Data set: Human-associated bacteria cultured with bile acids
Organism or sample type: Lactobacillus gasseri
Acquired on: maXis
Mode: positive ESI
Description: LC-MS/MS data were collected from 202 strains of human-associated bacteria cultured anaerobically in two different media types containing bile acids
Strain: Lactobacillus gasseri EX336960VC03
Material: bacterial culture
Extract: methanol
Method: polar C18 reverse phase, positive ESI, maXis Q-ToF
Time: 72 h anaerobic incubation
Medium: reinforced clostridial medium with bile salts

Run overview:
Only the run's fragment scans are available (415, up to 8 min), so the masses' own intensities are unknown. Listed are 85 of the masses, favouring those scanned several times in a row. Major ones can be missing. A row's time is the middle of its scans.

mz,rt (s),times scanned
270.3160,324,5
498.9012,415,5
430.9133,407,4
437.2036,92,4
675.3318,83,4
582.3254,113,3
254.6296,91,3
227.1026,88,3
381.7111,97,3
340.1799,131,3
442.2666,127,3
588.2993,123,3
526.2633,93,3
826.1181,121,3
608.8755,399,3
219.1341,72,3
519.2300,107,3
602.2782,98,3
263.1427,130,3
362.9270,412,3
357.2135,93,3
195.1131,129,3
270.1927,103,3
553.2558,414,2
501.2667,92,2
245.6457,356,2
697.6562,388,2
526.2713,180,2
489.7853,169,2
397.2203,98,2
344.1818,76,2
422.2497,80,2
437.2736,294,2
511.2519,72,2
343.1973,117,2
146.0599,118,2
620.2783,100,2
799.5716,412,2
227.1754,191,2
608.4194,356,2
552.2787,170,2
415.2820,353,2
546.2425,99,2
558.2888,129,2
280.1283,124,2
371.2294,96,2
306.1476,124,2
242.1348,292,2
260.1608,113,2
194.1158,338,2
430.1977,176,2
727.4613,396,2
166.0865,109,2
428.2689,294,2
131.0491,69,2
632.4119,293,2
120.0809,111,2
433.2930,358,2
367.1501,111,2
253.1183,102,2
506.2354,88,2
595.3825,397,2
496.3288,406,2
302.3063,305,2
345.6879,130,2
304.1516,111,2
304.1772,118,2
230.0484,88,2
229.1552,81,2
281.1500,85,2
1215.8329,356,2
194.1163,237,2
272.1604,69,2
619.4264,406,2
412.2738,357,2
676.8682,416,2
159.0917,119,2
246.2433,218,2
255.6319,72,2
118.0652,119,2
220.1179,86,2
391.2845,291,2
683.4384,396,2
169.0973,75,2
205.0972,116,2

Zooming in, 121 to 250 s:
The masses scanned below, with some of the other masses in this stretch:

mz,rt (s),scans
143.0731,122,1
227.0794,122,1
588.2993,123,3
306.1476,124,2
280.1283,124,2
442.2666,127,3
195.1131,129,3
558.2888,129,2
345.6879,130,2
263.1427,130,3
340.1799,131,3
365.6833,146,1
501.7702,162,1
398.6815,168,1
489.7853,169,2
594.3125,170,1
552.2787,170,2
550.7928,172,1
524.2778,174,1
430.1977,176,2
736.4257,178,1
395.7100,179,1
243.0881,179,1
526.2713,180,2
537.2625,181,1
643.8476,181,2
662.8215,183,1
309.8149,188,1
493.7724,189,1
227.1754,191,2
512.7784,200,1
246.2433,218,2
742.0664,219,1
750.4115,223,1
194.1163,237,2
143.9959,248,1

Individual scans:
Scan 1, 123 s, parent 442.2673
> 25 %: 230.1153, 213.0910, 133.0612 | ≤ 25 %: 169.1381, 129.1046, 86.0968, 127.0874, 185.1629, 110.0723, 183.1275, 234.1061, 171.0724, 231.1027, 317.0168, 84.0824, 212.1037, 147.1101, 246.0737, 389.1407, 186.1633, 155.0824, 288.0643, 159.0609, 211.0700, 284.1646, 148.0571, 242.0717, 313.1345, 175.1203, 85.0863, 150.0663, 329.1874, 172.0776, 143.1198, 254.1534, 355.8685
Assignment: C20H36N5O6+; most likely C20H35N5O6 as [M+H]+. No structure assigned. A better scan would help confirm this.
Peak formulas, by exact mass: 329.1874: C19H25N2O3+; 284.1646: C18H22NO2+; 254.1534: C17H20NO+; 231.1027: C14H15O3+; 213.0910: C14H13O2+; 212.1037: C9H14N3O3+; 155.0824: C7H11N2O2+; 150.0663: C7H8N3O+; 133.0612: C4H9N2O3+; 127.0874: C6H11N2O+; 86.0968: C5H12N+
Candidates for C20H35N5O6 [M+H]+, with the chance of each: CC(C)CC(N)C(=O)NC(C(=O)N1CCCC1C(=O)NC(CC(N)=O)C(=O)O)C(C)C (in silico) 0.08; CCC(C)C(N)C(=O)NC(C(=O)N1CCCC1C(=O)NC(CC(N)=O)C(=O)O)C(C)C (in silico) 0.05; none of these 0.87

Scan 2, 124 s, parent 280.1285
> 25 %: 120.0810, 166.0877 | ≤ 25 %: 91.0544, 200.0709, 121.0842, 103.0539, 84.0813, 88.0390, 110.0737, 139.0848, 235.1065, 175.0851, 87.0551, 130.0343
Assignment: C13H18N3O4+; most likely C13H17N3O4 as [M+H]+. No structure assigned.
Peak formulas, by exact mass: 200.0709: C12H10NO2+; 120.0810: C8H10N+; 103.0539: C8H7+; 91.0544: C7H7+; 88.0390: C3H6NO2+; 84.0813: C5H10N+
Candidates for C13H17N3O4 [M+H]+, with the chance of each: Gly-Gly-Phe, NCC(=O)NCC(=O)NC(Cc1ccccc1)C(=O)O 0.07; asparaginyl-phenylalanine, NC(=O)CC(N)C(=O)NC(Cc1ccccc1)C(=O)O 0.03; none of these 0.90

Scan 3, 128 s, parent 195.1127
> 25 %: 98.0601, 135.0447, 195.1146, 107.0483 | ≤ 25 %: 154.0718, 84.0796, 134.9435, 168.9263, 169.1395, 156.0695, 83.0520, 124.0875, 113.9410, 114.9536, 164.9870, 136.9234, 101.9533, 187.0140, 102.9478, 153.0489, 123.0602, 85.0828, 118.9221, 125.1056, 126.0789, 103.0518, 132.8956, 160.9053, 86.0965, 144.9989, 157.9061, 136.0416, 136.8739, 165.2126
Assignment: Tentative composition C10H15N2O2+.
Peak formulas, by exact mass: 195.1146: C10H15N2O2+ precursor; 135.0447: C8H7O2+ (C2H8N2 lost); 107.0483: C7H7O+ (C3H8N2O lost); 98.0601: C5H8NO+ (C5H7NO lost); 86.0965: C5H12N+

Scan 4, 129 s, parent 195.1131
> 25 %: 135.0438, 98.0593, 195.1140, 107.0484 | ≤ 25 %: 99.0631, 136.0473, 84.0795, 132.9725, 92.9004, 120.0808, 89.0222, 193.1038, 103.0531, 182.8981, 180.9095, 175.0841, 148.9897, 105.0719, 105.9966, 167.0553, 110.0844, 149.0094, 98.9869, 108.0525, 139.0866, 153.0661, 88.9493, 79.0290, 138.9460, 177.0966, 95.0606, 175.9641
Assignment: Ion formula C10H15N2O2+; adduct and structure open. A better scan would help confirm this.
Peak formulas, by exact mass: 195.1140: C10H15N2O2+ precursor; 153.0661: C7H9N2O2+ (C3H6 lost); 139.0866: C7H11N2O+ (C3H4O lost); 135.0438: C8H7O2+ (C2H8N2 lost); 120.0808: C8H10N+ (C2H5NO2 lost); 107.0484: C7H7O+ (C3H8N2O lost); 98.0593: C5H8NO+ (C5H7NO lost); 95.0606: C5H7N2+; 79.0290: C4H3N2+

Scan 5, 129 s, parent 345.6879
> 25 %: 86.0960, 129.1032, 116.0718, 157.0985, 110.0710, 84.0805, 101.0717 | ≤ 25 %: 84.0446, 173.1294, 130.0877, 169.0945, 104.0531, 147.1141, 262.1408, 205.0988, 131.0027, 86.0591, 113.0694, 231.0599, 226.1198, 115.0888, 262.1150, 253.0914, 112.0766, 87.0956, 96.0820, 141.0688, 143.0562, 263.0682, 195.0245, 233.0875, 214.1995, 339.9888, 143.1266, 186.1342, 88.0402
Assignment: Fragments with one fitting formula: 129.1032 C6H13N2O+, 112.0766 C6H10NO+, 110.0710 C5H8N3+, 101.0717 C4H9N2O+, 88.0402 C3H6NO2+, 86.0960 C5H12N+, 86.0591 C4H8NO+, 84.0805 C5H10N+, 84.0446 C4H6NO+. Commonly read as 110.0710 (histidine immonium), 86.0960 (leucine or isoleucine immonium), 84.0805 (lysine or pipecolate immonium), though other structures fit.

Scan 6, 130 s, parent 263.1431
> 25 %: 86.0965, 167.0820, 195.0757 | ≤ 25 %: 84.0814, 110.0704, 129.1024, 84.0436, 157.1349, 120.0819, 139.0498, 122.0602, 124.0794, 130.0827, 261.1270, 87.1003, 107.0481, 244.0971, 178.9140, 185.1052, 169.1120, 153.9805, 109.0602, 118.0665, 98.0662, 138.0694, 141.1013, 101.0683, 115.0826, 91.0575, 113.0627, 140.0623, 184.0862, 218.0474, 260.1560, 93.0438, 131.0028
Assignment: C11H23N2O3S+; most likely C11H22N2O3S as [M+H]+. No structure assigned. Likely class: Carboxylic acids and derivatives. A better scan would help confirm this.
Peak formulas, by exact mass: 167.0820: C8H11N2O2+; 141.1013: C7H13N2O+; 139.0498: C6H7N2O2+; 129.1024: C6H13N2O+; 122.0602: C7H8NO+; 109.0602: C2H9N2O3+; 93.0438: C5H5N2+; 91.0575: C4H11S+; 86.0965: C5H12N+; 84.0814: C5H10N+; 84.0436: C4H6NO+
Candidates for C11H22N2O3S [M+H]+, with the chance of each: Leu-met, CSCCC(NC(=O)C(N)CC(C)C)C(=O)O 0.15; H-Ile-Met-OH, CCC(C)C(N)C(=O)NC(CCSC)C(=O)O 0.05; none of these 0.80

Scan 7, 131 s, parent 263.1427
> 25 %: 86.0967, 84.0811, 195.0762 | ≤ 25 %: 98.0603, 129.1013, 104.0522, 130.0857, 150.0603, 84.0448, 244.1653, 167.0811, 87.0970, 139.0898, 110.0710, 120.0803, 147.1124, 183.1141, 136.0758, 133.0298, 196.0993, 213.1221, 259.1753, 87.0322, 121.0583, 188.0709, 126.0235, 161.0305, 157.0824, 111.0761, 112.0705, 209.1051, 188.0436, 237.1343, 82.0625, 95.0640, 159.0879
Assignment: C11H23N2O3S+; most likely C11H22N2O3S as [M+H]+. No structure assigned.
Peak formulas, by exact mass: 213.1221: C10H17N2O3+; 196.0993: C7H18NO3S+ (C4H5N lost); 167.0811: C8H11N2O2+; 147.1124: C6H15N2O2+; 136.0758: C8H10NO+; 130.0857: C6H12NO2+; 129.1013: C6H13N2O+; 120.0803: C8H10N+; 104.0522: C4H10NS+; 98.0603: C5H8NO+; 86.0967: C5H12N+; 84.0811: C5H10N+; 84.0448: C4H6NO+
Candidates for C11H22N2O3S [M+H]+, with the chance of each: Leu-met, CSCCC(NC(=O)C(N)CC(C)C)C(=O)O 0.17; H-Ile-Met-OH, CCC(C)C(N)C(=O)NC(CCSC)C(=O)O 0.06; none of these 0.77

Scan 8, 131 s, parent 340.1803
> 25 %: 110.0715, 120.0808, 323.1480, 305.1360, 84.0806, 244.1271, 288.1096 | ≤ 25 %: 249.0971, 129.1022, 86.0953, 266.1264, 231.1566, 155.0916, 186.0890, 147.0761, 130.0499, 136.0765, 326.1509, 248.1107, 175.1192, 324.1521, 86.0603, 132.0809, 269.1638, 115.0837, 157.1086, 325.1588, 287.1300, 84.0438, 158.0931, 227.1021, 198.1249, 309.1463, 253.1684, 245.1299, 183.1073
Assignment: Fragments with one fitting formula: 147.0761 C5H11N2O3+, 136.0765 C8H10NO+, 132.0809 C9H10N+, 130.0499 C5H8NO3+, 120.0808 C8H10N+, 86.0603 C4H8NO+, 84.0806 C5H10N+, 84.0438 C4H6NO+. Commonly read as 120.0808 (phenylalanine immonium), 84.0806 (lysine or pipecolate immonium), though other structures fit.

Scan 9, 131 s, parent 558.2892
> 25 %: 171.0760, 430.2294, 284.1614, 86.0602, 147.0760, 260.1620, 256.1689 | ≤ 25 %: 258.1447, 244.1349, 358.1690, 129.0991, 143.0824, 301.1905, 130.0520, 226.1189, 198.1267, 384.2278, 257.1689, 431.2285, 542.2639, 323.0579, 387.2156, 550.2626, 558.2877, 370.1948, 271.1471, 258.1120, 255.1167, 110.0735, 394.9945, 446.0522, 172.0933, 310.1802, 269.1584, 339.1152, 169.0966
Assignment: C23H40N7O9+; most likely C23H39N7O9 as [M+H]+. No structure assigned. Likely class: Carboxylic acids and derivatives. A better scan would help confirm this.
Peak formulas, by exact mass: 558.2877: C23H40N7O9+ precursor; 430.2294: C18H32N5O7+; 358.1690: C9H24N7O8+; 339.1152: C10H19N4O9+; 323.0579: C7H11N6O9+; 301.1905: C18H25N2O2+; 258.1120: C15H16NO3+; 256.1689: C17H22NO+; 226.1189: C10H16N3O3+; 198.1267: C14H16N+; 171.0760: C7H11N2O3+; 169.0966: C8H13N2O2+; 147.0760: C5H11N2O3+; 143.0824: C6H11N2O2+; 130.0520: C8H6N2+•; 86.0602: C4H8NO+

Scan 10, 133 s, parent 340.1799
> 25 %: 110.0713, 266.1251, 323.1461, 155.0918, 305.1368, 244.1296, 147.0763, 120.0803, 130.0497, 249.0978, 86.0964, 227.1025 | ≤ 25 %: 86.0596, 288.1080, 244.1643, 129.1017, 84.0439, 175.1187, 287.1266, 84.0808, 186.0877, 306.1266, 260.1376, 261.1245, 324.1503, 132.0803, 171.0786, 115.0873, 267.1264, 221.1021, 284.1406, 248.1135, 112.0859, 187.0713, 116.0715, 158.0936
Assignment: Fragments with one fitting formula: 155.0918 C6H11N4O+, 132.0803 C9H10N+, 130.0497 C5H8NO3+, 120.0803 C8H10N+, 116.0715 C5H10NO2+, 115.0873 C5H11N2O+, 86.0964 C5H12N+, 86.0596 C4H8NO+, 84.0808 C5H10N+, 84.0439 C4H6NO+. Commonly read as 120.0803 (phenylalanine immonium), 86.0964 (leucine or isoleucine immonium), 84.0439 (glutamate or glutamine fragment), though other structures fit.

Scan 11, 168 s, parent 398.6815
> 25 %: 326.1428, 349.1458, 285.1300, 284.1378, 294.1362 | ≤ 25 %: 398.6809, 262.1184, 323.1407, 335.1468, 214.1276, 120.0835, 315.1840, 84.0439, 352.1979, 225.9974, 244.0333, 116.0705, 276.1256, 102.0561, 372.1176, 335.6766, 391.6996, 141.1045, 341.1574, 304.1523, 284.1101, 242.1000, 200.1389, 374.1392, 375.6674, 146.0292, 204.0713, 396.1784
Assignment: Fragments with one fitting formula: 116.0705 C5H10NO2+, 84.0439 C4H6NO+.

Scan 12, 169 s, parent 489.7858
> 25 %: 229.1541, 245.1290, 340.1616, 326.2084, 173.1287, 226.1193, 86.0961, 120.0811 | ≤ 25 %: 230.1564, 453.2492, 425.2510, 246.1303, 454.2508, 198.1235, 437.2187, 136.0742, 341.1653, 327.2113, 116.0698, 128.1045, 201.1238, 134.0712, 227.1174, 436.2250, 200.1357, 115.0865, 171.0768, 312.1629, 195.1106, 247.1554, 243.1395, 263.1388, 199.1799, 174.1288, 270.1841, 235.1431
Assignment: Fragments with one fitting formula: 120.0811 C8H10N+, 116.0698 C5H10NO2+, 115.0865 C5H11N2O+, 86.0961 C5H12N+. Commonly read as 120.0811 (phenylalanine immonium), 86.0961 (leucine or isoleucine immonium), though other structures fit.

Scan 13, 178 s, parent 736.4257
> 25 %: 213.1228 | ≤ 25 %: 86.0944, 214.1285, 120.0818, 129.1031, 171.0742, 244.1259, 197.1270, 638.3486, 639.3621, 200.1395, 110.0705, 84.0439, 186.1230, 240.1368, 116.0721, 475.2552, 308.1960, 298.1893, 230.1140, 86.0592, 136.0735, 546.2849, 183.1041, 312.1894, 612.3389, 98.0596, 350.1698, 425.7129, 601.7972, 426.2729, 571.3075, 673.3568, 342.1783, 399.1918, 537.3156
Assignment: Fragments with one fitting formula: 129.1031 C6H13N2O+, 110.0705 C5H8N3+, 84.0439 C4H6NO+.

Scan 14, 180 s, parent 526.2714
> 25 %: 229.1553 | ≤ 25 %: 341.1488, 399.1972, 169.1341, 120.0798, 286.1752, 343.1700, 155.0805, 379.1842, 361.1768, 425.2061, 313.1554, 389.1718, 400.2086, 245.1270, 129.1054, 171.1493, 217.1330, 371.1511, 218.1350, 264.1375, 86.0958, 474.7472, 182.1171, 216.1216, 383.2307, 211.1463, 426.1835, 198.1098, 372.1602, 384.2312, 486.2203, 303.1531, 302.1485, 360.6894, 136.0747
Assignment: Fragments with one fitting formula: 169.1341 C9H17N2O+, 86.0958 C5H12N+.

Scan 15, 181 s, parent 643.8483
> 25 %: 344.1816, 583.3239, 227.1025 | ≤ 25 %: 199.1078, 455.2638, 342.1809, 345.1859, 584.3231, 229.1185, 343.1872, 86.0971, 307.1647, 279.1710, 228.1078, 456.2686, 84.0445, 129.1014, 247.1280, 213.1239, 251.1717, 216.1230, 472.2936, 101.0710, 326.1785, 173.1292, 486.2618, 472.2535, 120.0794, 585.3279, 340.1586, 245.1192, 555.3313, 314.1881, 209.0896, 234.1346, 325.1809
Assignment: Fragments with one fitting formula: 101.0710 C4H9N2O+, 86.0971 C5H12N+, 84.0445 C4H6NO+.

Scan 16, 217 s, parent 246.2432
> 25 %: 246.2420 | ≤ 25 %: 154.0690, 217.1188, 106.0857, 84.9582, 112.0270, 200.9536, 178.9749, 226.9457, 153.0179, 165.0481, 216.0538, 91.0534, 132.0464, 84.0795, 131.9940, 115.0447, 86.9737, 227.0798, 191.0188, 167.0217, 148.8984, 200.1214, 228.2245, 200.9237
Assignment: Tentative composition C14H32NO2+. A better scan would help confirm this.

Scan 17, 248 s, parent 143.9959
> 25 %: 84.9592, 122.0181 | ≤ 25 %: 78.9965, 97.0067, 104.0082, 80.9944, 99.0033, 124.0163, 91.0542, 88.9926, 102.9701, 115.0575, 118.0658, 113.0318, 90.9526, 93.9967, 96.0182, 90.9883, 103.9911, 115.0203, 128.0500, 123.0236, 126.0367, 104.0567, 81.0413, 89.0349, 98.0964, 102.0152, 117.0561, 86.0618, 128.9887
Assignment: No confident match or formula.

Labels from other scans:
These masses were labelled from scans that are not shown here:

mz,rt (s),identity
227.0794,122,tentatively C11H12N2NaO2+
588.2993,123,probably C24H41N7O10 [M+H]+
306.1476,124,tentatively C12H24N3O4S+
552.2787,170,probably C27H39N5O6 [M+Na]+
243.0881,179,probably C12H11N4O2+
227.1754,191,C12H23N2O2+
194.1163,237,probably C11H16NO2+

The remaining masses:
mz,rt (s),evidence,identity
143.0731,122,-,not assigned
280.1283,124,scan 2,probably C13H17N3O4 [M+H]+
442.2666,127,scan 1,probably C20H35N5O6 [M+H]+
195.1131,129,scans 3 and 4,tentatively C10H15N2O2+
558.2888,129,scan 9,probably C23H39N7O9 [M+H]+
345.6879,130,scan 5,not assigned
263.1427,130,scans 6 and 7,probably C11H22N2O3S [M+H]+
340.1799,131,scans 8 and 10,not assigned
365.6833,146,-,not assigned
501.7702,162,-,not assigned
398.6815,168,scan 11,not assigned
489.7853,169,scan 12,not assigned
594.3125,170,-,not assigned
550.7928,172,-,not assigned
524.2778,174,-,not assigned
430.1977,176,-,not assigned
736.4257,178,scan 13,not assigned
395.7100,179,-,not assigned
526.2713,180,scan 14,not assigned
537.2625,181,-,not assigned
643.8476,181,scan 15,not assigned
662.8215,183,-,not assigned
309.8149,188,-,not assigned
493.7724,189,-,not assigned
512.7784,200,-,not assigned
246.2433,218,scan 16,tentatively C14H32NO2+
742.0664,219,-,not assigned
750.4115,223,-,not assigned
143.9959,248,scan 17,not assigned